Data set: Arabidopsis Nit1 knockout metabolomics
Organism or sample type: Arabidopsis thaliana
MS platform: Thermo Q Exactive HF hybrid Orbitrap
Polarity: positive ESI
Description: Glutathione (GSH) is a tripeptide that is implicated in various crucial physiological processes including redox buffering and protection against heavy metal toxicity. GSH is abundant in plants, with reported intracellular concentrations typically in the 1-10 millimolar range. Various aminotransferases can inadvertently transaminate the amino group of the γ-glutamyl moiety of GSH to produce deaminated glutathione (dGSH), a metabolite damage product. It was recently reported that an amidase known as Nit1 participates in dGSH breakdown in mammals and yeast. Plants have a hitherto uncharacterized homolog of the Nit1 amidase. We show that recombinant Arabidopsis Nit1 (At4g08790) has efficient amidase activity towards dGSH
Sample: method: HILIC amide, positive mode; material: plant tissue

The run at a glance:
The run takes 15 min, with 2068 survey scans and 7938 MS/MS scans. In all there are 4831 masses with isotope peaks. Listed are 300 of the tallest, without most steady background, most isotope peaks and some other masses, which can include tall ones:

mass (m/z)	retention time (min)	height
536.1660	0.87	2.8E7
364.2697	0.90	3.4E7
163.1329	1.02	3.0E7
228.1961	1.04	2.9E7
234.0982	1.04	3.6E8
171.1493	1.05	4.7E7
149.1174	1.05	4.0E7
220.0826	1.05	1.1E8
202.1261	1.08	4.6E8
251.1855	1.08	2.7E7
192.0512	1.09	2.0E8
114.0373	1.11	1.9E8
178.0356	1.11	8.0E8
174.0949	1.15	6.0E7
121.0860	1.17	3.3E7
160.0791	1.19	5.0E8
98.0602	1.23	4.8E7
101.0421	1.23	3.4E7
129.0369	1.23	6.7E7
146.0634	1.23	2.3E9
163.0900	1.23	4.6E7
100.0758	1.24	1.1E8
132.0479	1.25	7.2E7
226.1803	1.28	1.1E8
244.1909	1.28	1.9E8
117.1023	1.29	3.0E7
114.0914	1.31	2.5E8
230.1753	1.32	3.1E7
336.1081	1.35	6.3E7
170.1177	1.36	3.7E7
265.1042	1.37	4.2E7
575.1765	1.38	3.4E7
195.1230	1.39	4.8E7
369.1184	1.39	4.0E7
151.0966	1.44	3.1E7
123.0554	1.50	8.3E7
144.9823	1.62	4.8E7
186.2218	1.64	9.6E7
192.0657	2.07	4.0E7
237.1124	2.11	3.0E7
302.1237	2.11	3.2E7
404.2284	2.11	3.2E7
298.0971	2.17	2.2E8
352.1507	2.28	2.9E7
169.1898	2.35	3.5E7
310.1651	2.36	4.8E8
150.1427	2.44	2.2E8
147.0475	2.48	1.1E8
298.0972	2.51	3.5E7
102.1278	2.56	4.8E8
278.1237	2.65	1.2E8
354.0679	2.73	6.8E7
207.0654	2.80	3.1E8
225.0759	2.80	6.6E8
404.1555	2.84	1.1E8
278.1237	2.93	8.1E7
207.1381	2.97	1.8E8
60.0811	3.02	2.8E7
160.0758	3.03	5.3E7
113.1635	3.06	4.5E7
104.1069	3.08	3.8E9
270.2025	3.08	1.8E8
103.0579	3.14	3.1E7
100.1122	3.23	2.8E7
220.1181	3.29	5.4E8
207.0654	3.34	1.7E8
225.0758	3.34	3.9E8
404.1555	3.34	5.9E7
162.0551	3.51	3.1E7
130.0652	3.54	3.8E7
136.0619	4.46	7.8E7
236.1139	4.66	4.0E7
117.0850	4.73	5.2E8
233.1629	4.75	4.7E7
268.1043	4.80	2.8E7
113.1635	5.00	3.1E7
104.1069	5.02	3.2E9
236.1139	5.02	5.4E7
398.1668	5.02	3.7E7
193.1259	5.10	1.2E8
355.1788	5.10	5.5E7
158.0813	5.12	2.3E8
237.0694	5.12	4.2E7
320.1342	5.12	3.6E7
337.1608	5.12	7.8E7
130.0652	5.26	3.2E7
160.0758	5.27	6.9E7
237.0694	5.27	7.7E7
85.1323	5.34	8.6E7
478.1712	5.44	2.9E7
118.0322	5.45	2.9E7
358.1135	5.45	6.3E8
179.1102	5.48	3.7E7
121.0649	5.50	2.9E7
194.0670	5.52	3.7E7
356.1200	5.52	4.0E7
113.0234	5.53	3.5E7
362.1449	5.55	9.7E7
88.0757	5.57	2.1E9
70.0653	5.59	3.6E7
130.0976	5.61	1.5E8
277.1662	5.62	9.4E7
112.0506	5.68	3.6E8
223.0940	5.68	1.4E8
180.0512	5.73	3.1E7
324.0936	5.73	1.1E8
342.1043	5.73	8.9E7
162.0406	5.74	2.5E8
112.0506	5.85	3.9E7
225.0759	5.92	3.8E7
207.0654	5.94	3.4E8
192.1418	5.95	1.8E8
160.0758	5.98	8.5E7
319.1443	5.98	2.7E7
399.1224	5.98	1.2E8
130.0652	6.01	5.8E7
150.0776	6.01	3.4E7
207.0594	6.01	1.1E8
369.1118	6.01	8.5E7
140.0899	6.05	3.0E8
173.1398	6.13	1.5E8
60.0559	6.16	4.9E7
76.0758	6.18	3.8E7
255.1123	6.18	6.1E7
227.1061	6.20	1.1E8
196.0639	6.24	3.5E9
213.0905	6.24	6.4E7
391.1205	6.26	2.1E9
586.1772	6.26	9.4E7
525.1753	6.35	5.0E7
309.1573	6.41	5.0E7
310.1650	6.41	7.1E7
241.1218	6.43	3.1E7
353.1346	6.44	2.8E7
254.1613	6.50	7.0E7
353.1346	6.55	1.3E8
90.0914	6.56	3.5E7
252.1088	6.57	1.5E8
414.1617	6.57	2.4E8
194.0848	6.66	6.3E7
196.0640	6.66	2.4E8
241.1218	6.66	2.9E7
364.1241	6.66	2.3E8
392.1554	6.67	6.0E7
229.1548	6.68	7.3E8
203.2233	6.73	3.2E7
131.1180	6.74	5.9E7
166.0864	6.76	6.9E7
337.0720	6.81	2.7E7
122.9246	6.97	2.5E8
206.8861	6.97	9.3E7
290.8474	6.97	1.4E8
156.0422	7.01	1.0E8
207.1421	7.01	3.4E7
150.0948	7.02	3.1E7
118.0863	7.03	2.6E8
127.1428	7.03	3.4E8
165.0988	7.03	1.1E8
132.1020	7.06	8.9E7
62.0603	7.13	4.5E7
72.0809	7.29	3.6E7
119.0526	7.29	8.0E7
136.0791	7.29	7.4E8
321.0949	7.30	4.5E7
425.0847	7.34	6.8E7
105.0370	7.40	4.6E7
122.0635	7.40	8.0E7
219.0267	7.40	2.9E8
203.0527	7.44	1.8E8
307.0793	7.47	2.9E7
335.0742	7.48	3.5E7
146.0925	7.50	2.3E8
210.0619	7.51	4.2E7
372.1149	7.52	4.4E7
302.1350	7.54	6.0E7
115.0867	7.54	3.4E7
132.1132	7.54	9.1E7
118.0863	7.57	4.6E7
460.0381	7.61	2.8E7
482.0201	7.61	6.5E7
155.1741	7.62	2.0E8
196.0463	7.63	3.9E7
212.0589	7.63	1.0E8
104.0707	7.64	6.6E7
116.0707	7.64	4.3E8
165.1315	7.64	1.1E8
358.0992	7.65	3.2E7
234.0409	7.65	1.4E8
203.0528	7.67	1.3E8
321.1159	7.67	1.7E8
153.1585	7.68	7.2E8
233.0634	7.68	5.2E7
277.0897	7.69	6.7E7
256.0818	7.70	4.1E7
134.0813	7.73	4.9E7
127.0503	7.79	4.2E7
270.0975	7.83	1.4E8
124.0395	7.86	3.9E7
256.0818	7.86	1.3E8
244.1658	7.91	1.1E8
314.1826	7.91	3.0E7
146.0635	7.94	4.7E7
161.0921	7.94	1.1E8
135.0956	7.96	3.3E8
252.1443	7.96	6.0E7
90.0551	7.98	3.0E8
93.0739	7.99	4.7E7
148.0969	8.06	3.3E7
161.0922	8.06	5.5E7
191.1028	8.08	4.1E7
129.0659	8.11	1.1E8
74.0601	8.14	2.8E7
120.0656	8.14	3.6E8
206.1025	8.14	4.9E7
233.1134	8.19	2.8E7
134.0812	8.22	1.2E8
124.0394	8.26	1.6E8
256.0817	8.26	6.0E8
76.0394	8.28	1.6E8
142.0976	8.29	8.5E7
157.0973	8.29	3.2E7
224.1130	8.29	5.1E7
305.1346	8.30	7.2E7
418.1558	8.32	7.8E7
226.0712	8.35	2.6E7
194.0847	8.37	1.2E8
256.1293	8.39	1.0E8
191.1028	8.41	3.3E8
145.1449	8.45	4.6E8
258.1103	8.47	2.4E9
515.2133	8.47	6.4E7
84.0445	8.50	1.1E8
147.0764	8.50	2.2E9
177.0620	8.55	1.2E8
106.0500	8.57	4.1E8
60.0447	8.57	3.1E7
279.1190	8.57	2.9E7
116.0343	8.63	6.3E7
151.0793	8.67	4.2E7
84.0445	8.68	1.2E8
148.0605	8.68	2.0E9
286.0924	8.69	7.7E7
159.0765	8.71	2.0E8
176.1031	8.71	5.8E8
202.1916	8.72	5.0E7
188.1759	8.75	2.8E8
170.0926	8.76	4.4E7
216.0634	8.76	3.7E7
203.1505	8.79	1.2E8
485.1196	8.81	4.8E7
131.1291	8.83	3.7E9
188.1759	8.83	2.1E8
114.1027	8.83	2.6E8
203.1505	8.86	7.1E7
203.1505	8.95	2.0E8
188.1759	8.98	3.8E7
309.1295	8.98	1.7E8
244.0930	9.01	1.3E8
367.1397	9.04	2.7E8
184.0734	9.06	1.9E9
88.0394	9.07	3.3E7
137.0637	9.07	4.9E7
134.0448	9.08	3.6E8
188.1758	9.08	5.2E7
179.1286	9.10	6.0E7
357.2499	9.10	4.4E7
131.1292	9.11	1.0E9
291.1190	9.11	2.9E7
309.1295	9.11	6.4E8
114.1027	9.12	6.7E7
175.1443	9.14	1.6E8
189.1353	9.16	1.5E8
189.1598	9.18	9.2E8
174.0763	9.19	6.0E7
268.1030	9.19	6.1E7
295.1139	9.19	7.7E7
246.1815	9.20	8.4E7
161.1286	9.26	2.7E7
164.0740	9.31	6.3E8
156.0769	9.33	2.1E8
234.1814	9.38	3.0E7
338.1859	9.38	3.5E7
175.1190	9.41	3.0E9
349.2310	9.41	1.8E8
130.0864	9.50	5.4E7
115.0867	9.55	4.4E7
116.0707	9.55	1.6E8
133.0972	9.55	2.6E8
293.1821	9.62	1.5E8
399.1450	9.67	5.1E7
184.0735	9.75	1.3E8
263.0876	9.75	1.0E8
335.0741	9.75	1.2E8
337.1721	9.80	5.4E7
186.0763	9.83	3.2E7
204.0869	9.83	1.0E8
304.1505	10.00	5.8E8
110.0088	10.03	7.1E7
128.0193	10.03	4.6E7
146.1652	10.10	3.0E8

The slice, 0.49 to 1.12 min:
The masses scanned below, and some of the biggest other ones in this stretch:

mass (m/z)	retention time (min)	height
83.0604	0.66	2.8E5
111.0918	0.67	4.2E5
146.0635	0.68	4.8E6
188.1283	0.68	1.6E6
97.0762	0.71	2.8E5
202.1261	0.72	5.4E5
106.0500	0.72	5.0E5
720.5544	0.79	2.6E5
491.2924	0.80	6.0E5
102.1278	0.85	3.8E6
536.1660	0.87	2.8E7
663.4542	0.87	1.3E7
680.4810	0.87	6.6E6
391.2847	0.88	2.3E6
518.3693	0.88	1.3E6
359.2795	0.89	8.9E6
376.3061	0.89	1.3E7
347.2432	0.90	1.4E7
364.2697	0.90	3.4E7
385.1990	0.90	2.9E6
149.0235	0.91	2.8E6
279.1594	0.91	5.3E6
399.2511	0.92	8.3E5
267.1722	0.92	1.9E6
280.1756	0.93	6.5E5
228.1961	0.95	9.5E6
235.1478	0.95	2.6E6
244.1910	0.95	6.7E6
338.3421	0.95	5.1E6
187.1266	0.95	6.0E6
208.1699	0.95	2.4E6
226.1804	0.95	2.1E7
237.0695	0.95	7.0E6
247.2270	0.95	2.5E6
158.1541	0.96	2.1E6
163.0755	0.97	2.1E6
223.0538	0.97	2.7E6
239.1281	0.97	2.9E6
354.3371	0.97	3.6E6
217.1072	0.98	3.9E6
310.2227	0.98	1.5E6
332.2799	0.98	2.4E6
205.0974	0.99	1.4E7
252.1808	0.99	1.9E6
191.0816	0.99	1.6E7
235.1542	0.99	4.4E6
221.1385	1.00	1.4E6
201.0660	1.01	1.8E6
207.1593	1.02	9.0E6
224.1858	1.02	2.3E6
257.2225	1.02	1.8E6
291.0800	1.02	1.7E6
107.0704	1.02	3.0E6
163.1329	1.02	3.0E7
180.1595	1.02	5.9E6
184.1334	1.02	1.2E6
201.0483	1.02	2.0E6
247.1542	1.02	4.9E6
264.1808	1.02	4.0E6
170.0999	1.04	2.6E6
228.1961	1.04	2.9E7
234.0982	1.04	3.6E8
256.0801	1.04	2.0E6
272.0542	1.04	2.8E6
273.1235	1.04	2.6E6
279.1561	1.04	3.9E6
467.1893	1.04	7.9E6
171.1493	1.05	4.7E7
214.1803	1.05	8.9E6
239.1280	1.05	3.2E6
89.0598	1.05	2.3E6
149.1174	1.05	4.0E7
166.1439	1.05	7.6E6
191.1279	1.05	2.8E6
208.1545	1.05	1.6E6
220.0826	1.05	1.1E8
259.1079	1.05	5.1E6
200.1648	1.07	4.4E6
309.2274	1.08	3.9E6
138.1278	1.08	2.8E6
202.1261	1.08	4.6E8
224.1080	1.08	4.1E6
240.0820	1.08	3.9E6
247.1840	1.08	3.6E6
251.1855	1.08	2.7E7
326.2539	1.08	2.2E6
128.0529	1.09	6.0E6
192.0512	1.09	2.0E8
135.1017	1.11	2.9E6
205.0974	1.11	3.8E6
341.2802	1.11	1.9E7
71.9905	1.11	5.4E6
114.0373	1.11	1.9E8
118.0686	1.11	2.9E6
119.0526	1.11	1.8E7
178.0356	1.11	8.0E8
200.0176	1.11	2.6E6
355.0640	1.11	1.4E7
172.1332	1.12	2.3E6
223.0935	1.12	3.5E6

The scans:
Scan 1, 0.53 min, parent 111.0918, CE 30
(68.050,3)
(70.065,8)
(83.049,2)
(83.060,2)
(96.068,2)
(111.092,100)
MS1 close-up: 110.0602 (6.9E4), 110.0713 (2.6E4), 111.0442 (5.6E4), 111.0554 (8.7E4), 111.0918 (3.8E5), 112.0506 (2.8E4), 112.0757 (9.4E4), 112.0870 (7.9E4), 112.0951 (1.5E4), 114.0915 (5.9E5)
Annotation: Ion formula C6H11N2+; adduct and structure open. Confidence 1.00.
Fragment ions: 68.050 C4H6N+ loss of C2H5N | 70.065 C4H8N+ loss of C2H3N | 83.060 C4H7N2+ loss of C2H4 | 111.092 C6H11N2+ (precursor)

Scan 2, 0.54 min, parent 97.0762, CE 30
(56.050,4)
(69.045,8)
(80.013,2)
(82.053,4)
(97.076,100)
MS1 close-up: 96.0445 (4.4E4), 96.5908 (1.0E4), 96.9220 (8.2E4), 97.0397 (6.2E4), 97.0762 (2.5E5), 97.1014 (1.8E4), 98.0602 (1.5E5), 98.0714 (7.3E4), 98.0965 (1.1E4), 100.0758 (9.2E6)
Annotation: Ion formula C5H9N2+; adduct and structure open. Confidence 1.00.
Fragment ions: 56.050 C3H6N+ loss of C2H3N | 69.045 C3H5N2+ loss of C2H4 | 97.076 C5H9N2+ (precursor)

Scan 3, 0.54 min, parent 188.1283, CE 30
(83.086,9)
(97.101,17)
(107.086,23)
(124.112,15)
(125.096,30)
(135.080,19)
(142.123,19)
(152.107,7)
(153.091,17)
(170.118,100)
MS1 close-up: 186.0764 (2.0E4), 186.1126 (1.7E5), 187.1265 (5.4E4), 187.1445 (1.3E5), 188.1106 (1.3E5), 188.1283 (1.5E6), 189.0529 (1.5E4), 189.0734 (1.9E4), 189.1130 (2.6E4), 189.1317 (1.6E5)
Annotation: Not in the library, but it fragments like Azelaic acid (O=C(O)CCCCCCCC(=O)O) offset by -0.9840 = +HN -O. That gives C9H17NO3 ([M+H]+). Suggests O replaced by NH (such as acid to amide). The formula is firmer than the structure.
Fragment ions: 83.086 C6H11+ | 97.101 C7H13+ loss of C2H5NO3 | 107.086 C8H11+ | 124.112 C8H14N+ loss of CH2O2 + H2O | 125.096 C8H13O+ loss of CH5NO2 | 135.080 C9H11O+ loss of 2 H2O + NH3 | 142.123 C8H16NO+ loss of CH2O2 | 152.107 C9H14NO+ loss of 2 H2O | 153.091 C9H13O2+ loss of H2O + NH3 | 170.118 C9H16NO2+ loss of H2O

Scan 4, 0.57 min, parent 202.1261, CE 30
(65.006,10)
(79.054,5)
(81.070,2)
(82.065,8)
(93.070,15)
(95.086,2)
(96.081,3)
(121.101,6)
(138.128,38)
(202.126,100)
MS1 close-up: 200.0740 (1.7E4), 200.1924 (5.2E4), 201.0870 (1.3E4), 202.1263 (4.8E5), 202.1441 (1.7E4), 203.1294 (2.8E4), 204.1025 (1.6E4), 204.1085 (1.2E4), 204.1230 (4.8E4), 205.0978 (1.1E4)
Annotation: C10H19NOS, seen as [M+H]+. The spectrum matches 9-methanesulfinylnonanenitrile, CS(=O)CCCCCCCCC#N (MSI level 2). Belongs to Sulfoxides.
Fragment ions: 79.054 C6H7+ | 81.070 C6H9+ | 82.065 C5H8N+ | 93.070 C7H9+ | 95.086 C7H11+ | 96.081 C6H10N+ | 121.101 C9H13+ | 138.128 C9H16N+ loss of CH4OS | 202.126 C10H20NOS+ (precursor)

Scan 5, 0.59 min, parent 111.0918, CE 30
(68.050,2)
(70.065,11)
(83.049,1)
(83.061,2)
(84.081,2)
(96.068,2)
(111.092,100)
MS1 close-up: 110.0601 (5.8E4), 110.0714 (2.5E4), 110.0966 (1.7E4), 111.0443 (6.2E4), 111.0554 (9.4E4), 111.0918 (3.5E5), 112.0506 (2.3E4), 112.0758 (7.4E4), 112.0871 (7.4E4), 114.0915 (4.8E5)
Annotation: Ion formula C6H11N2+; adduct and structure open. Confidence 1.00.
Fragment ions: 68.050 C4H6N+ loss of C2H5N | 70.065 C4H8N+ loss of C2H3N | 83.061 C4H7N2+ loss of C2H4 | 84.081 C5H10N+ loss of HCN | 111.092 C6H11N2+ (precursor)

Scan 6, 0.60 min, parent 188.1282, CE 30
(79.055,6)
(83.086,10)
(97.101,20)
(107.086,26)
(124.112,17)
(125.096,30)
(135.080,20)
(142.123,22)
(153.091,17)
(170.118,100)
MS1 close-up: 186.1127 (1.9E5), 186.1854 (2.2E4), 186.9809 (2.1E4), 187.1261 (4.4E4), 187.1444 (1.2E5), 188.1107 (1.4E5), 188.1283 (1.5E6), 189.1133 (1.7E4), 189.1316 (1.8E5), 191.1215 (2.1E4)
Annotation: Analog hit: Azelaic acid | O=C(O)CCCCCCCC(=O)O | [M+H]+ | delta -0.9840 | +HN -O. Likely C9H17NO3, observed as [M+H]+. The link is tentative.
Fragment ions: 79.055 C6H7+ | 83.086 C6H11+ | 97.101 C7H13+ loss of C2H5NO3 | 107.086 C8H11+ | 124.112 C8H14N+ loss of CH2O2 + H2O | 125.096 C8H13O+ loss of CH5NO2 | 135.080 C9H11O+ loss of 2 H2O + NH3 | 142.123 C8H16NO+ loss of CH2O2 | 153.091 C9H13O2+ loss of H2O + NH3 | 170.118 C9H16NO2+ loss of H2O

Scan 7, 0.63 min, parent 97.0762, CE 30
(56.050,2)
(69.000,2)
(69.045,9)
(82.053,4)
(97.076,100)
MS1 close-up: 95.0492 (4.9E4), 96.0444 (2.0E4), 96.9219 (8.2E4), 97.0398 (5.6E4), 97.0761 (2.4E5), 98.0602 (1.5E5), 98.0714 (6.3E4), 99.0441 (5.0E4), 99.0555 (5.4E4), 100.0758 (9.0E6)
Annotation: Ion formula C5H9N2+; adduct and structure open. Confidence 1.00.
Fragment ions: 56.050 C3H6N+ loss of C2H3N | 69.045 C3H5N2+ loss of C2H4 | 97.076 C5H9N2+ (precursor)
Chance of each structure: 2-ethyl-1H-imidazole, CCc1ncc[nH]1 as [M+H]+, p=0.25 | 1,3-dimethylimidazolium, Cn1cc[n+](C)c1 as [M]+, p=0.06 | other, p=0.69

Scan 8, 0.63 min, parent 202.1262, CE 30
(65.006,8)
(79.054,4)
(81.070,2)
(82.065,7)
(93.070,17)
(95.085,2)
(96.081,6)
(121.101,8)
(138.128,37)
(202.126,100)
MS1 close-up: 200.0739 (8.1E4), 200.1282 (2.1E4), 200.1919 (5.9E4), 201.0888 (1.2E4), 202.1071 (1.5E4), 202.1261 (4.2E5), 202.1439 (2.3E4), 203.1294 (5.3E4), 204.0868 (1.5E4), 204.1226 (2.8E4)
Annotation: [M+H]+, C10H19NOS, C(CCCCCC#N)CCS(C)=O, 9-methanesulfinylnonanenitrile [level 2]. Class: Organosulfur compounds > Sulfoxides.
Fragment ions: 79.054 C6H7+ | 81.070 C6H9+ | 82.065 C5H8N+ | 93.070 C7H9+ | 95.085 C7H11+ | 96.081 C6H10N+ | 121.101 C9H13+ | 138.128 C9H16N+ loss of CH4OS | 202.126 C10H20NOS+ (precursor)

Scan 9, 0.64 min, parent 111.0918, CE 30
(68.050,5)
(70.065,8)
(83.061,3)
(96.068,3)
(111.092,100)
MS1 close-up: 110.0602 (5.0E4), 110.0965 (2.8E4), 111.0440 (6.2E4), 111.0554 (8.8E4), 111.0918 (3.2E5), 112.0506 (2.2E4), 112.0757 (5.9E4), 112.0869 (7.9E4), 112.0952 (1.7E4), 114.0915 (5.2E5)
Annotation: Ion formula C6H11N2+; adduct and structure open. Confidence 1.00.
Fragment ions: 68.050 C4H6N+ loss of C2H5N | 70.065 C4H8N+ loss of C2H3N | 83.061 C4H7N2+ loss of C2H4 | 111.092 C6H11N2+ (precursor)

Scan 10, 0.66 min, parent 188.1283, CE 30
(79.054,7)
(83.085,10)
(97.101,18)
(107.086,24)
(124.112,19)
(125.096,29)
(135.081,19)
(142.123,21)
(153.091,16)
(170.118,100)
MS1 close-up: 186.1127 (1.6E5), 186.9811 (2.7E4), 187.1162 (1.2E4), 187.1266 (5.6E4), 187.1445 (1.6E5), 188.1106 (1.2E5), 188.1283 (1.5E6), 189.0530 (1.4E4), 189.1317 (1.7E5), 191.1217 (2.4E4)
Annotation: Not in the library, but it fragments like Azelaic acid (O=C(O)CCCCCCCC(=O)O) offset by -0.9840 = +HN -O. Likely C9H17NO3, observed as [M+H]+. Treat the relationship as a lead only.
Fragment ions: 79.054 C6H7+ | 83.085 C6H11+ | 97.101 C7H13+ loss of C2H5NO3 | 107.086 C8H11+ | 124.112 C8H14N+ loss of CH2O2 + H2O | 125.096 C8H13O+ loss of CH5NO2 | 135.081 C9H11O+ loss of 2 H2O + NH3 | 142.123 C8H16NO+ loss of CH2O2 | 153.091 C9H13O2+ loss of H2O + NH3 | 170.118 C9H16NO2+ loss of H2O

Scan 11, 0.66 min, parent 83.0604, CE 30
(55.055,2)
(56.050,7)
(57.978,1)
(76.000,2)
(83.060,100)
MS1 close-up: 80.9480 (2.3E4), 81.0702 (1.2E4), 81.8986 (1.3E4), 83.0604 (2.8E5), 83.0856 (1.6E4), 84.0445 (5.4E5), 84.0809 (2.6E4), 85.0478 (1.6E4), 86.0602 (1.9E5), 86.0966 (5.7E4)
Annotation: Ion C4H7N2+, likely [M+H]+ of C4H6N2; structure open. Confidence 0.92.
Fragment ions: 56.050 C3H6N+ loss of HCN | 83.060 C4H7N2+ (precursor)
Chance of each structure for C4H6N2 [M+H]+: Fomepizole, Cc1cn[nH]c1, p=0.18 | 1-Methylimidazole, Cn1ccnc1, p=0.06 | 4-methylimidazole, Cc1cnc[nH]1, p=0.05 | other, p=0.71

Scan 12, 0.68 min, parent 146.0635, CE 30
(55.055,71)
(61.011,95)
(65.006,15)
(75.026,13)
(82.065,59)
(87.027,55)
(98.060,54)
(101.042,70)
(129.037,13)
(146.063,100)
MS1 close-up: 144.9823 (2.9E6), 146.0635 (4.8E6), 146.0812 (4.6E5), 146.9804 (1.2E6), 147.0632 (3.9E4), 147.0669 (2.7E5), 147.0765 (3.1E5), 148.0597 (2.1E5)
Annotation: Ion formula C6H12NOS+; adduct and structure open. Confidence 1.00. Likely class: Sulfoxides.
Fragment ions: 55.055 C4H7+ loss of C2H5NOS | 61.011 C2H5S+ loss of C4H7NO | 65.006 CH5OS+ loss of C5H7N | 75.026 C3H7S+ loss of C3H5NO | 82.065 C5H8N+ loss of CH4OS | 87.027 C4H7S+ loss of C2H5NO | 98.060 C5H8NO+ loss of CH4S | 101.042 C5H9S+ loss of CH3NO | 129.037 C6H9OS+ loss of NH3 | 146.063 C6H12NOS+ (precursor)

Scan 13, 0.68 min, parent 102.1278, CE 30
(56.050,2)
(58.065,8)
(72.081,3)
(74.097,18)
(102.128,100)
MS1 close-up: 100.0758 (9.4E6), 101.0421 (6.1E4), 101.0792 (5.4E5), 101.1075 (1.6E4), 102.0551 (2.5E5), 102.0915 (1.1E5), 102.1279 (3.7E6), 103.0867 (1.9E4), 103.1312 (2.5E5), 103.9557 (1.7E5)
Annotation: Ion C6H16N+, likely [M+H]+ of C6H15N; structure open. Confidence 0.92. Likely class: Organonitrogen compounds.
Fragment ions: 58.065 C3H8N+ loss of C3H8 | 72.081 C4H10N+ loss of C2H6 | 74.097 C4H12N+ loss of C2H4 | 102.128 C6H16N+ (precursor)
Chance of each structure for C6H15N [M+H]+: Triethylamine, CCN(CC)CC, p=0.45 | other, p=0.55

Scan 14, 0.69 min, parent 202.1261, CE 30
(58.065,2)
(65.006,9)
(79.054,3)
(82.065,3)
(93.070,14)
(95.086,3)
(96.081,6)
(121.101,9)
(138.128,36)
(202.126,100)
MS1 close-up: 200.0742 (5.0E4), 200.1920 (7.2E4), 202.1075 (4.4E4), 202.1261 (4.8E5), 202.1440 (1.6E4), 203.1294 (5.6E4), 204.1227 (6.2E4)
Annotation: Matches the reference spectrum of 9-methanesulfinylnonanenitrile. Formula C10H19NOS, ion [M+H]+, structure CS(=O)CCCCCCCCC#N. Compound class: Organosulfur compounds / Sulfoxides.
Fragment ions: 79.054 C6H7+ | 82.065 C5H8N+ | 93.070 C7H9+ | 95.086 C7H11+ | 96.081 C6H10N+ | 121.101 C9H13+ | 138.128 C9H16N+ loss of CH4OS | 202.126 C10H20NOS+ (precursor)

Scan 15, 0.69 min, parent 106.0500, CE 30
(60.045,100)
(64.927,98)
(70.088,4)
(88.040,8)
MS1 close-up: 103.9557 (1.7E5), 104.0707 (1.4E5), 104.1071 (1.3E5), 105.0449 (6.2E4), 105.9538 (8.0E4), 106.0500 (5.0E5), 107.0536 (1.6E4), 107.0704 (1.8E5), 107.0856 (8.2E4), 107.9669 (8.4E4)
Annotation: Ion C3H8NO3+, likely [M+H]+ of C3H7NO3; structure open. Confidence 0.96. Likely class: Carboxylic acids and derivatives.
Fragment ions: 60.045 C2H6NO+ loss of CH2O2 | 88.040 C3H6NO2+ loss of H2O
Chance of each structure for C3H7NO3 [M+H]+: SERINE, NC(CO)C(=O)O, p=0.40 | other, p=0.60

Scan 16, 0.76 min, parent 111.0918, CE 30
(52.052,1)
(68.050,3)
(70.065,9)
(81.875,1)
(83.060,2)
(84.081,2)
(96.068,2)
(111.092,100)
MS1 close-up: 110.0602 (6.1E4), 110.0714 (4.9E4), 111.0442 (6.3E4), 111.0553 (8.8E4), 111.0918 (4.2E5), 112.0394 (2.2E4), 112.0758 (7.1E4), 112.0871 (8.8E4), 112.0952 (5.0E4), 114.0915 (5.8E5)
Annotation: Ion formula C6H11N2+; adduct and structure open. Confidence 1.00.
Fragment ions: 68.050 C4H6N+ loss of C2H5N | 70.065 C4H8N+ loss of C2H3N | 83.060 C4H7N2+ loss of C2H4 | 84.081 C5H10N+ loss of HCN | 111.092 C6H11N2+ (precursor)

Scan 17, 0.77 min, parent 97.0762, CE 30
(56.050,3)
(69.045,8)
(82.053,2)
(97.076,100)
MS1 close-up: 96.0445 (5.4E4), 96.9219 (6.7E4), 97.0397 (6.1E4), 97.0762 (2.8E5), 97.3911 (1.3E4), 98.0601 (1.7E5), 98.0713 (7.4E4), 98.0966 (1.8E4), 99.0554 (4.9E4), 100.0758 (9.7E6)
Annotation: Ion formula C5H9N2+; adduct and structure open. Confidence 1.00.
Fragment ions: 56.050 C3H6N+ loss of C2H3N | 69.045 C3H5N2+ loss of C2H4 | 97.076 C5H9N2+ (precursor)

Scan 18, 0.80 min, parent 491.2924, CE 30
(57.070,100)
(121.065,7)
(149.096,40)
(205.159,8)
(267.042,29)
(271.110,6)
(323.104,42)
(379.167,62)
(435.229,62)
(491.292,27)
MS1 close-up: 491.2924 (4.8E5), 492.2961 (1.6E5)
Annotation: Ion C28H44O5P+, likely [M+H]+ of C28H43O5P; structure open. Confidence 0.97.
Fragment ions: 57.070 C4H9+ | 121.065 C8H9O+ | 149.096 C10H13O+ | 205.159 C14H21O+ | 267.042 C12H12O5P+ | 271.110 C13H20O4P+ | 323.104 C16H20O5P+ | 379.167 C20H28O5P+ | 435.229 C24H36O5P+ loss of C4H8 | 491.292 C28H44O5P+ (precursor)

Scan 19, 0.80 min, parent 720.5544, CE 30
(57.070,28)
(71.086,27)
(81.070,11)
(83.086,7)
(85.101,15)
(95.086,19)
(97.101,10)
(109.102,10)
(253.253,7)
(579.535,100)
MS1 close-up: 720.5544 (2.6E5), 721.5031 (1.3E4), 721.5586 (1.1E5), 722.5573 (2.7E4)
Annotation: Level 3: PE 34:0 | C39H78NO8P | [M+H]+.
Fragment ions: 57.070 C4H9+ | 71.086 C5H11+ | 81.070 C6H9+ | 83.086 C6H11+ | 85.101 C6H13+ | 95.086 C7H11+ | 97.101 C7H13+ | 109.102 C8H13+ | 253.253 C17H33O+ | 579.535 C37H71O4+

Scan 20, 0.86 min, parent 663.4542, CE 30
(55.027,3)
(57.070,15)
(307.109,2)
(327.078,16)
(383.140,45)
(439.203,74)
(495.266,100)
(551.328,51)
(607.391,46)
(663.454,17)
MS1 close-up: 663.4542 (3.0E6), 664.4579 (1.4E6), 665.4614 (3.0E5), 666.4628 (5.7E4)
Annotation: Ion formula C42H64O4P+; adduct and structure open. Confidence 0.99. Likely class: Organic phosphoric acids and derivatives.
Fragment ions: 57.070 C4H9+ | 327.078 C18H16O4P+ | 383.140 C22H24O4P+ | 439.203 C26H32O4P+ | 495.266 C30H40O4P+ | 551.328 C34H48O4P+ | 607.391 C38H56O4P+ loss of C4H8 | 663.454 C42H64O4P+ (precursor)

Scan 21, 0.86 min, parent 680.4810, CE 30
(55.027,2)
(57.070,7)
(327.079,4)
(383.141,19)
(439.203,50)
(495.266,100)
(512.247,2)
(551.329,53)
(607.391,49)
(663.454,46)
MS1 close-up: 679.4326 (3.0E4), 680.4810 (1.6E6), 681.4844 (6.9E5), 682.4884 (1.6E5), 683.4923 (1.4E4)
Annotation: Likely Tris(2,4-di-tert-butylphenyl)phosphate, CC(C)(C)c1ccc(OP(=O)(Oc2ccc(C(C)(C)C)cc2C(C)(C)C)Oc2ccc(C(C)(C)C)cc2C(C)(C)C)c(C(C)(C)C)c1 (C42H63O4P, [M+NH4]+). Confidence 0.84. Likely class: Organic phosphoric acids and derivatives.
Fragment ions: 57.070 C4H9+ | 383.141 C22H24O4P+ | 439.203 C26H32O4P+ | 495.266 C30H40O4P+ | 551.329 C34H48O4P+ | 607.391 C38H56O4P+ loss of C4H11N | 663.454 C42H64O4P+ loss of NH3
Chance of each structure for C42H63O4P [M+NH4]+: Tris(2,4-di-tert-butylphenyl)phosphate, CC(C)(C)c1ccc(OP(=O)(Oc2ccc(C(C)(C)C)cc2C(C)(C)C)Oc2ccc(C(C)(C)C)cc2C(C)(C)C)c(C(C)(C)C)c1, p=0.84 | other, p=0.16

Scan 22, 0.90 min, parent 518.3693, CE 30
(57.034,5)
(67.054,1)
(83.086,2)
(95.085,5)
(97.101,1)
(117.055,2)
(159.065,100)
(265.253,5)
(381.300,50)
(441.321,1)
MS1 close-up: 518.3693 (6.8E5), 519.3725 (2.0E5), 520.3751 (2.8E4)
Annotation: Ion formula C27H52NO8+; adduct and structure open. Confidence 1.00.
Fragment ions: 57.034 C3H5O+ | 95.085 C7H11+ | 159.065 C7H11O4+ | 265.253 C18H33O+ | 381.300 C23H41O4+

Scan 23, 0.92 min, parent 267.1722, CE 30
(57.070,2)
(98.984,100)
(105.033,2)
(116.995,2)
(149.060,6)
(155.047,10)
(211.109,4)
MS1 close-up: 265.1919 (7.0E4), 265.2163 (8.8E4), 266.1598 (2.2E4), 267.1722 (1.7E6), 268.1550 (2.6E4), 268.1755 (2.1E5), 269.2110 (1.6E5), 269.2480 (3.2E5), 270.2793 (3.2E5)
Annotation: C12H27O4P, seen as [M+H]+; assigned to Tributyl phosphate, CCCCOP(=O)(OCCCC)OCCCC. Confidence 0.91. Likely class: Organic phosphoric acids and derivatives.
Fragment ions: 98.984 H4O4P+ | 155.047 C4H12O4P+
Chance of each structure for C12H27O4P [M+H]+: Tributyl phosphate, CCCCOP(=O)(OCCCC)OCCCC, p=0.91 | other, p=0.09

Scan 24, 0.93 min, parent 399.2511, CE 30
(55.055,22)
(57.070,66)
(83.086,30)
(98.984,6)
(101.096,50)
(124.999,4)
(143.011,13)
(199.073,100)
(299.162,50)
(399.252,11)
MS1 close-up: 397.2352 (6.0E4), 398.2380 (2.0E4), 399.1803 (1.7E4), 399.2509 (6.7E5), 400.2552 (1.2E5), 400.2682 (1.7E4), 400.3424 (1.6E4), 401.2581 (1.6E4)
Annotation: C18H39O7P, seen as [M+H]+; assigned to Tri(butoxyethyl)phosphate, CCCCOCCOP(=O)(OCCOCCCC)OCCOCCCC. Confidence 0.97. Likely class: Organic phosphoric acids and derivatives.
Fragment ions: 55.055 C4H7+ | 57.070 C4H9+ | 83.086 C6H11+ | 98.984 H4O4P+ | 101.096 C6H13O+ | 124.999 C2H6O4P+ | 143.011 C2H8O5P+ | 199.073 C6H16O5P+ | 299.162 C12H28O6P+ | 399.252 C18H40O7P+ (precursor)
Chance of each structure for C18H39O7P [M+H]+: Tri(butoxyethyl)phosphate, CCCCOCCOP(=O)(OCCOCCCC)OCCOCCCC, p=0.97 | other, p=0.03

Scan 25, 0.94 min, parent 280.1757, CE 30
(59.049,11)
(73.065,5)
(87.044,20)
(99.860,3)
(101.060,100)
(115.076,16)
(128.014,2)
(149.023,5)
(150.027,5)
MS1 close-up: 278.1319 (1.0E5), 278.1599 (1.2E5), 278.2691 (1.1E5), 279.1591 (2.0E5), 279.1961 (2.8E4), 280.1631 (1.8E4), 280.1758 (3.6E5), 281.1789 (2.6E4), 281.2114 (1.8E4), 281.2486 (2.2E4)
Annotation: Ion formula probably C12H26NO6+. Confidence 0.88.
Fragment ions: 59.049 C3H7O+ | 73.065 C4H9O+ | 87.044 C4H7O2+ | 101.060 C5H9O2+ | 115.076 C6H11O2+

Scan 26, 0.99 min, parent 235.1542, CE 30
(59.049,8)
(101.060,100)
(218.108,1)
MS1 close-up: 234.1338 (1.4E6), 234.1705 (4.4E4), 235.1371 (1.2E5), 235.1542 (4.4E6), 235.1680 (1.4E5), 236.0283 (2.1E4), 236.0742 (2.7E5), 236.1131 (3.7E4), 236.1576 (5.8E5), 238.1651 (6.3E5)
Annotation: Ion formula C11H23O5+; adduct and structure open. Confidence 0.98.
Fragment ions: 59.049 C3H7O+ | 101.060 C5H9O2+

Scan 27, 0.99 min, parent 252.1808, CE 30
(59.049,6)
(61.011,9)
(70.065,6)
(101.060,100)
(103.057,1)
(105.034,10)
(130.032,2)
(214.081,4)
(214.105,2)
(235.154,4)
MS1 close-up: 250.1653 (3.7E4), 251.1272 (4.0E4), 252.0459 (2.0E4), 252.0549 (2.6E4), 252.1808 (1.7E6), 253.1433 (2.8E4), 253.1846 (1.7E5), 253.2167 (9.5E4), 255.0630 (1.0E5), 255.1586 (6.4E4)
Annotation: Ion formula C11H26NO5+; adduct and structure open. Confidence 1.00.
Fragment ions: 59.049 C3H7O+ | 101.060 C5H9O2+ | 105.034 C7H5O+

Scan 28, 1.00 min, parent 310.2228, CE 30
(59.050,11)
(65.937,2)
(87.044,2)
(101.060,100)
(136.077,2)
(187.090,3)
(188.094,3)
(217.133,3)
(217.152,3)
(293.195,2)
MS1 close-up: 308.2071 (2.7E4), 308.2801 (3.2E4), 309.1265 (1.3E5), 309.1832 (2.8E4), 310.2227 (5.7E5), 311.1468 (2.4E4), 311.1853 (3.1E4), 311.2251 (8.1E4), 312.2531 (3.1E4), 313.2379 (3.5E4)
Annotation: Ion C14H32NO6+, likely [M+NH4]+ of C14H28O6; structure open. Confidence 0.98.
Fragment ions: 59.050 C3H7O+ | 101.060 C5H9O2+

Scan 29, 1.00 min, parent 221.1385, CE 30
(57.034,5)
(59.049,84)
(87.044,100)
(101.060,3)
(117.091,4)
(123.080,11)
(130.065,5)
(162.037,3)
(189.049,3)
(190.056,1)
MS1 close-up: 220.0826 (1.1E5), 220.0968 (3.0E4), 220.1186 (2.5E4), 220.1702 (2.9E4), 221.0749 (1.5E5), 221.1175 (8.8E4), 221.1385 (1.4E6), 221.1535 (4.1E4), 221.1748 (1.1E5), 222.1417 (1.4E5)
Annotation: Ion C10H21O5+, likely [M+H]+ of C10H20O5; structure open. Confidence 0.86.
Fragment ions: 57.034 C3H5O+ | 59.049 C3H7O+ | 87.044 C4H7O2+ | 123.080 C8H11O+

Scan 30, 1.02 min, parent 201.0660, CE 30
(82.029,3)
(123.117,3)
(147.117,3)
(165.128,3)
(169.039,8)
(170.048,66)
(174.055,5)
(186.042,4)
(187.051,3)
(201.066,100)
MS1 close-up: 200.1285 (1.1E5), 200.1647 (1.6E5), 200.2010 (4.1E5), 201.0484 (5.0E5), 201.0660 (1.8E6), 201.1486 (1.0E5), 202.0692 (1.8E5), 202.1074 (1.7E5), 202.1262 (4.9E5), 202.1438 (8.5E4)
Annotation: Ion formula C11H9N2O2+; adduct and structure open. Confidence 0.98.
Fragment ions: 82.029 C4H4NO+ | 170.048 C10H6N2O+• | 174.055 C10H8NO2+ loss of HCN | 201.066 C11H9N2O2+ (precursor)

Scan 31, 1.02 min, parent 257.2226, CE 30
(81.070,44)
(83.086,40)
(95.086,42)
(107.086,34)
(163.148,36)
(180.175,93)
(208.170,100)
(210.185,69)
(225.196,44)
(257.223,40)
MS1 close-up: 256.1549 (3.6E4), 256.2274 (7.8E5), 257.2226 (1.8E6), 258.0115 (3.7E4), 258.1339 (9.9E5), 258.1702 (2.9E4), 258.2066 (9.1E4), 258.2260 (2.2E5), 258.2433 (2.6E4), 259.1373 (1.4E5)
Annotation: Ion formula C14H29N2O2+; adduct and structure open. Another ion of the same compound would help confirm this. Confidence 0.98.
Fragment ions: 81.070 C6H9+ | 83.086 C6H11+ | 95.086 C7H11+ | 107.086 C8H11+ | 163.148 C12H19+ | 180.175 C12H22N+ loss of C2H7NO2 | 208.170 C13H22NO+ | 210.185 C13H24NO+ loss of CH5NO | 225.196 C13H25N2O+ loss of CH4O | 257.223 C14H29N2O2+ (precursor)

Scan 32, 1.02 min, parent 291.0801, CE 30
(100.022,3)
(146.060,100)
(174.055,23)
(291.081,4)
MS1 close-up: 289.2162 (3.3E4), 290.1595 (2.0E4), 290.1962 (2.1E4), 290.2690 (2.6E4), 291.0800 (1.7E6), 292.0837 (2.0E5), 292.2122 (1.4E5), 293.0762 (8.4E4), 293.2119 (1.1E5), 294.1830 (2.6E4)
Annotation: Ion C14H15N2O3S+, likely [M+H]+ of C14H14N2O3S; structure open. Confidence 0.98.
Fragment ions: 146.060 C9H8NO+ | 174.055 C10H8NO2+ | 291.081 C14H15N2O3S+ (precursor)

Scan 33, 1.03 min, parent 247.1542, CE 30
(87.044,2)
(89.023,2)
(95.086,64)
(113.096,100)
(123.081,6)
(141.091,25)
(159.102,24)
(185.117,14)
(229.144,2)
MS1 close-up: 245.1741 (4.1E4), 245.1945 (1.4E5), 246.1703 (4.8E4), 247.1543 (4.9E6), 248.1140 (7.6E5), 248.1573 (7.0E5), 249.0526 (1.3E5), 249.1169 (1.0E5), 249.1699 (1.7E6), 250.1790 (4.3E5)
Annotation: Ion formula C12H23O5+; adduct and structure open. Confidence 1.00.
Fragment ions: 95.086 C7H11+ | 113.096 C7H13O+ | 123.081 C8H11O+ | 141.091 C8H13O2+ | 159.102 C8H15O3+ loss of C4H8O2 | 185.117 C10H17O3+ loss of C2H6O2

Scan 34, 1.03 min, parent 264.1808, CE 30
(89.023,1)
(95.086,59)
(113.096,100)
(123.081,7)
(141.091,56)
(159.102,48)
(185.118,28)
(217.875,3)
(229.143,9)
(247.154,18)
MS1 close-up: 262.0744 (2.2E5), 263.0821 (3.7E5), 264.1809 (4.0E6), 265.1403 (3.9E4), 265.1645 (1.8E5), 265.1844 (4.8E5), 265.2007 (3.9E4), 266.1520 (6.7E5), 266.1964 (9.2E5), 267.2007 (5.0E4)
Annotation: Ion C12H26NO5+, likely [M+NH4]+ of C12H22O5; structure open. Confidence 0.99.
Fragment ions: 95.086 C7H11+ | 113.096 C7H13O+ | 123.081 C8H11O+ | 141.091 C8H13O2+ | 159.102 C8H15O3+ | 185.118 C10H17O3+ | 229.143 C12H21O4+ loss of H2O + NH3 | 247.154 C12H23O5+ loss of NH3

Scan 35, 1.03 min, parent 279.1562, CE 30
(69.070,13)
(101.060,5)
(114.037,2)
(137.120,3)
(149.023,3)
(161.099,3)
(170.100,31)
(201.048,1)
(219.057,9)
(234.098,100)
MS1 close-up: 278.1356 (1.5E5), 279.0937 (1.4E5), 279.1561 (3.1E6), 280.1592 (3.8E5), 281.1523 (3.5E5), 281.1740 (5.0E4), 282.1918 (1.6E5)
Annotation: Best formula C12H26N2OS2 as [M+H]+; not identified further.
Fragment ions: 69.070 C5H9+ | 170.100 C9H16NS+ | 234.098 C10H20NOS2+ loss of C2H7N

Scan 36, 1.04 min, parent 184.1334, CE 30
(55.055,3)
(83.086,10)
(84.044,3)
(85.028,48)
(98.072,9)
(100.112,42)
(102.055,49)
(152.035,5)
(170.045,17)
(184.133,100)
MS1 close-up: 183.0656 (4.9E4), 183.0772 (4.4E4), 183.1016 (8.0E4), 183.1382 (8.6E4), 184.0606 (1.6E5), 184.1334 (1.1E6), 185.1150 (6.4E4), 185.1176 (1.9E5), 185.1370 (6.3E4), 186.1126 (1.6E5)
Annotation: Ion formula C10H18NO2+; adduct and structure open. Confidence 1.00.
Fragment ions: 55.055 C4H7+ | 83.086 C6H11+ | 84.044 C4H6NO+ | 85.028 C4H5O2+ loss of C6H13N | 100.112 C6H14N+ loss of C4H4O2 | 102.055 C4H8NO2+ loss of C6H10 | 184.133 C10H18NO2+ (precursor)

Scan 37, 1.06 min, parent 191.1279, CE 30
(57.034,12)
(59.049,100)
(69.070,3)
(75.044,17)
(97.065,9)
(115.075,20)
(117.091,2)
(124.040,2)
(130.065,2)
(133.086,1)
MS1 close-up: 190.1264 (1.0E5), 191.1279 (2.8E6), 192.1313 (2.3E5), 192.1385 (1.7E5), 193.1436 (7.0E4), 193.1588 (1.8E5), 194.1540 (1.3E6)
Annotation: Ion C9H19O4+, likely [M+H]+ of C9H18O4; structure open. Confidence 0.82.
Fragment ions: 57.034 C3H5O+ | 59.049 C3H7O+ | 75.044 C3H7O2+ | 97.065 C6H9O+ | 115.075 C6H11O2+ loss of C3H8O2

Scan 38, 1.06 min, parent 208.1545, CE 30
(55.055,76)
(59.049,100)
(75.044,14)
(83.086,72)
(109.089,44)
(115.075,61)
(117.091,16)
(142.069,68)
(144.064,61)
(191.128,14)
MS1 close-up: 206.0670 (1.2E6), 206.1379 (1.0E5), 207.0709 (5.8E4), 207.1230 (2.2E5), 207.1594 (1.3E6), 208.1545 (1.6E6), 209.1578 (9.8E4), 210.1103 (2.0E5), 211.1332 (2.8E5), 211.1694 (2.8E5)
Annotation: Comes out with scan 37, and together they fit one molecule, C9H18O4, as [M+H]+ there and [M+NH4]+ here. That would make the ion C9H22NO4+.
Fragment ions: 55.055 C4H7+ | 59.049 C3H7O+ | 75.044 C3H7O2+ | 83.086 C6H11+ | 115.075 C6H11O2+ | 117.091 C6H13O2+ loss of C3H9NO2 | 191.128 C9H19O4+ loss of NH3

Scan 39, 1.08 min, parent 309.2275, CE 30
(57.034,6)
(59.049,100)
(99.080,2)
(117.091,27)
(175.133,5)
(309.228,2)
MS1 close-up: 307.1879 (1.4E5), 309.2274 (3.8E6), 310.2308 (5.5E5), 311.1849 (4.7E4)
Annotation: Ion formula C15H33O6+; adduct and structure open. Confidence 1.00. Likely class: Organooxygen compounds.
Fragment ions: 57.034 C3H5O+ | 59.049 C3H7O+ | 117.091 C6H13O2+ | 175.133 C9H19O3+ | 309.228 C15H33O6+ (precursor)

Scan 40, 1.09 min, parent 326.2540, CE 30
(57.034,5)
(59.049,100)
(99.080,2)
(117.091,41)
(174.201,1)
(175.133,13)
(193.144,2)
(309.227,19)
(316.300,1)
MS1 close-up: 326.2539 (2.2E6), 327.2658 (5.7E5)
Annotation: Likely PPG (5), CC(O)COC(C)COC(C)COC(C)COC(C)CO (C15H32O6, [M+NH4]+). Confidence 0.71. Likely class: Organooxygen compounds.
Fragment ions: 57.034 C3H5O+ | 59.049 C3H7O+ | 117.091 C6H13O2+ | 175.133 C9H19O3+ | 309.227 C15H33O6+ loss of NH3
Chance of each structure for C15H32O6 [M+NH4]+: PPG (5), CC(O)COC(C)COC(C)COC(C)COC(C)CO, p=0.71 | OCCCOCCCOCCCOCCCOCCCO, p=0.09 | CC(O)COCC(C)OC(C)COCC(C)OC(C)CO, p=0.03 | other, p=0.17

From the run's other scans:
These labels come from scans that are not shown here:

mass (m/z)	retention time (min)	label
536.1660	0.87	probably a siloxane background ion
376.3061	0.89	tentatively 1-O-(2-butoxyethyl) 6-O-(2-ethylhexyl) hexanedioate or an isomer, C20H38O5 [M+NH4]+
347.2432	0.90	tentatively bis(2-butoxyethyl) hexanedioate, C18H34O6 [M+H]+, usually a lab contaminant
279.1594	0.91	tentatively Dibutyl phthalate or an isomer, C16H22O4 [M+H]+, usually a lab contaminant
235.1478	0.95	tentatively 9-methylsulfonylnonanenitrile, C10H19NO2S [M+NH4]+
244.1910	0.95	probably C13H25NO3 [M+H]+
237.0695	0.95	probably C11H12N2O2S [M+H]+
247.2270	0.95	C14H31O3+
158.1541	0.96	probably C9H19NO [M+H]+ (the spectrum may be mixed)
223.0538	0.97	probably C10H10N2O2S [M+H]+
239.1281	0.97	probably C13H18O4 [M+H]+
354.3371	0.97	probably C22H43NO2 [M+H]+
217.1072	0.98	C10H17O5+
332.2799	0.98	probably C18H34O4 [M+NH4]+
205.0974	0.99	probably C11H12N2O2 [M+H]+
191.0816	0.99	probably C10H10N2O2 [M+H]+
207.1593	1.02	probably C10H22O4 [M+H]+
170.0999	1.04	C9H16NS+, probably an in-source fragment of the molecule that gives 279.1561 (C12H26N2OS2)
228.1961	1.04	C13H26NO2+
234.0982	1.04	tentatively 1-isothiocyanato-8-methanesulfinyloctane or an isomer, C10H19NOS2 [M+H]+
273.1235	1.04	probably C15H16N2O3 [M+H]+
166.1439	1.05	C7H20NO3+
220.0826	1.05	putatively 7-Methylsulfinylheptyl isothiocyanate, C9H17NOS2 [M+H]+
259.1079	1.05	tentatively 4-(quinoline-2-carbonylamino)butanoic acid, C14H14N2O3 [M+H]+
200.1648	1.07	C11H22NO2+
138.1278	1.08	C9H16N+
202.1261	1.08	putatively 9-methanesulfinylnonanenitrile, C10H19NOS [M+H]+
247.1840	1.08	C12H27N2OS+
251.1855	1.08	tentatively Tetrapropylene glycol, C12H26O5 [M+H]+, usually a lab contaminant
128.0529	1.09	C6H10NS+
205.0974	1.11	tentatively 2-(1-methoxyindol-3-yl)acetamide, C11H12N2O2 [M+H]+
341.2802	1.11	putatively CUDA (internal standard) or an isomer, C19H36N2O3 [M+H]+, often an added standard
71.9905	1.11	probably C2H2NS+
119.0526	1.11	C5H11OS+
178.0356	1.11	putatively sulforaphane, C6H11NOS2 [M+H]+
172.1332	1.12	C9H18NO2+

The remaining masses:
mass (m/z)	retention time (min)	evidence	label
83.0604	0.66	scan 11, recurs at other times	probably C4H6N2 [M+H]+ (perhaps background, or a peak's tail)
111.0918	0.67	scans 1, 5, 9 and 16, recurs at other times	C6H11N2+ (perhaps background, or a peak's tail)
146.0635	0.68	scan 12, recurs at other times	C6H12NOS+ (perhaps background, or a peak's tail)
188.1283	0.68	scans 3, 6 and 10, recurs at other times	probably C9H17NO3 [M+H]+ (perhaps background, or a peak's tail)
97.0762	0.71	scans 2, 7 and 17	C5H9N2+
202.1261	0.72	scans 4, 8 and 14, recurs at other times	putatively 9-methanesulfinylnonanenitrile, C10H19NOS [M+H]+ (perhaps background, or a peak's tail)
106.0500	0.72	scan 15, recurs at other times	probably C3H7NO3 [M+H]+ (perhaps background, or a peak's tail)
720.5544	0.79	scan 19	PE 34:0, C39H78NO8P [M+H]+
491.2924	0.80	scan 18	probably C28H43O5P [M+H]+
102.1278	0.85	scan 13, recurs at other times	probably C6H15N [M+H]+ (perhaps background, or a peak's tail)
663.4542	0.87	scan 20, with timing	probably [M+H]+ of the molecule that gives 680.4810 (likely Tris(2,4-di-tert-butylphenyl)phosphate), usually a lab contaminant
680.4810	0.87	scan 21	likely Tris(2,4-di-tert-butylphenyl)phosphate, C42H63O4P [M+NH4]+, usually a lab contaminant
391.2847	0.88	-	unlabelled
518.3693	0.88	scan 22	C27H52NO8+
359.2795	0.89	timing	probably [M+H]+ of the molecule that gives 376.3061 (C20H38O5)
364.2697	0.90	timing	probably [M+NH4]+ of the molecule that gives 347.2432 (tentatively bis(2-butoxyethyl) hexanedioate), usually a lab contaminant
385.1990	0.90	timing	probably [M+K]+ of the molecule that gives 347.2432 (tentatively bis(2-butoxyethyl) hexanedioate), usually a lab contaminant
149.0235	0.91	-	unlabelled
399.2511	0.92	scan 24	Tri(butoxyethyl)phosphate, C18H39O7P [M+H]+, usually a lab contaminant
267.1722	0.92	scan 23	Tributyl phosphate, C12H27O4P [M+H]+, usually a lab contaminant
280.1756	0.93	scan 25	tentatively C12H26NO6+
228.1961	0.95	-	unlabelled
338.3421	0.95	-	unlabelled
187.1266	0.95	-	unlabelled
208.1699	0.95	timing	probably [M+H-2H2O]+ of the molecule that gives 244.1910 (C13H25NO3)
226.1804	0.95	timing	probably [M+H-H2O]+ of the molecule that gives 244.1910 (C13H25NO3)
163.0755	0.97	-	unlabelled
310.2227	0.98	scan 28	probably C14H28O6 [M+NH4]+
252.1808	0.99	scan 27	C11H26NO5+
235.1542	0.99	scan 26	C11H23O5+
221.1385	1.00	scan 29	probably C10H20O5 [M+H]+
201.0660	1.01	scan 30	C11H9N2O2+
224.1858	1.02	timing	probably [M+NH4]+ of the molecule that gives 207.1593 (C10H22O4)
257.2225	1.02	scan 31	probably C14H29N2O2+
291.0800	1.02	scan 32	probably C14H14N2O3S [M+H]+
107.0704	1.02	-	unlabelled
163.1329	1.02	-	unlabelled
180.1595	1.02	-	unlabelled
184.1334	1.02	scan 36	C10H18NO2+
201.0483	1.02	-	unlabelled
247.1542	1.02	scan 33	C12H23O5+
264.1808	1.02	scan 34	probably C12H22O5 [M+NH4]+
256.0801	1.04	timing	probably [M+Na]+ of the molecule that gives 234.0982 (tentatively 1-isothiocyanato-8-methanesulfinyloctane or an isomer)
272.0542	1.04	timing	probably [M+K]+ of the molecule that gives 234.0982 (tentatively 1-isothiocyanato-8-methanesulfinyloctane or an isomer)
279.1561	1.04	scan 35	probably C12H26N2OS2 [M+H]+
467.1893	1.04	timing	probably [2M+H]+ of the molecule that gives 234.0982 (tentatively 1-isothiocyanato-8-methanesulfinyloctane or an isomer)
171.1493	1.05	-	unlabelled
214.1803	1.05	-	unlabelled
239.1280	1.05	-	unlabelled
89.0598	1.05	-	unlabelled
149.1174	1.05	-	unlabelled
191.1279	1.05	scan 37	probably C9H18O4 [M+H]+
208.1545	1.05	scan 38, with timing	probably [M+NH4]+ of the molecule that gives 191.1279 (C9H18O4)
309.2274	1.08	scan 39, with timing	probably [M+H]+ of the molecule that gives 326.2539 (likely PPG (5)), usually a lab contaminant
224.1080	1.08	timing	probably [M+Na]+ of the molecule that gives 202.1261 (putatively 9-methanesulfinylnonanenitrile)
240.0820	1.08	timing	probably [M+K]+ of the molecule that gives 202.1261 (putatively 9-methanesulfinylnonanenitrile)
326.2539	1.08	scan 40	likely PPG (5), C15H32O6 [M+NH4]+, usually a lab contaminant
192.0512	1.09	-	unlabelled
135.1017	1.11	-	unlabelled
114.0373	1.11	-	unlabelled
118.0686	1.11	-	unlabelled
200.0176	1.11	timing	probably [M+Na]+ of the molecule that gives 178.0356 (putatively sulforaphane)
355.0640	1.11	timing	probably [2M+H]+ of the molecule that gives 178.0356 (putatively sulforaphane)
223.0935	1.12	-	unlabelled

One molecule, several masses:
- At 0.87 min, 2 masses probably come from one molecule, likely Tris(2,4-di-tert-butylphenyl)phosphate (C42H63O4P), usually a lab contaminant: 680.4810 [M+NH4]+ and 663.4542 [M+H]+.
- At 0.89 min, 2 masses probably come from one molecule, tentatively 1-O-(2-butoxyethyl) 6-O-(2-ethylhexyl) hexanedioate or an isomer (C20H38O5): 376.3061 [M+NH4]+ and 359.2795 [M+H]+.
- At 0.90 min, 3 masses probably come from one molecule, tentatively bis(2-butoxyethyl) hexanedioate (C18H34O6), usually a lab contaminant: 347.2432 [M+H]+, 364.2697 [M+NH4]+ and 385.1990 [M+K]+.
- At 0.95 min, 3 masses probably come from one molecule, C13H25NO3: 244.1910 [M+H]+, 226.1804 [M+H-H2O]+ and 208.1699 [M+H-2H2O]+.
- At 1.02 min, 2 masses probably come from one molecule, C10H22O4: 207.1593 [M+H]+ and 224.1858 [M+NH4]+.
- At 1.04 min, 4 masses probably come from one molecule, tentatively 1-isothiocyanato-8-methanesulfinyloctane or an isomer (C10H19NOS2): 234.0982 [M+H]+, 256.0801 [M+Na]+, 272.0542 [M+K]+ and 467.1893 [2M+H]+.
- At 1.04 min, 2 masses probably come from one molecule, C12H26N2OS2: 279.1561 [M+H]+ and 170.0999 fragment.
- At 1.05 min, 2 masses probably come from one molecule, C9H18O4: 191.1279 [M+H]+ and 208.1545 [M+NH4]+.
- At 1.08 min, 2 masses probably come from one molecule, likely PPG (5) (C15H32O6), usually a lab contaminant: 326.2539 [M+NH4]+ and 309.2274 [M+H]+.
- At 1.08 min, 3 masses probably come from one molecule, putatively 9-methanesulfinylnonanenitrile (C10H19NOS): 202.1261 [M+H]+, 224.1080 [M+Na]+ and 240.0820 [M+K]+.
- At 1.11 min, 3 masses probably come from one molecule, putatively sulforaphane (C6H11NOS2): 178.0356 [M+H]+, 200.0176 [M+Na]+ and 355.0640 [2M+H]+.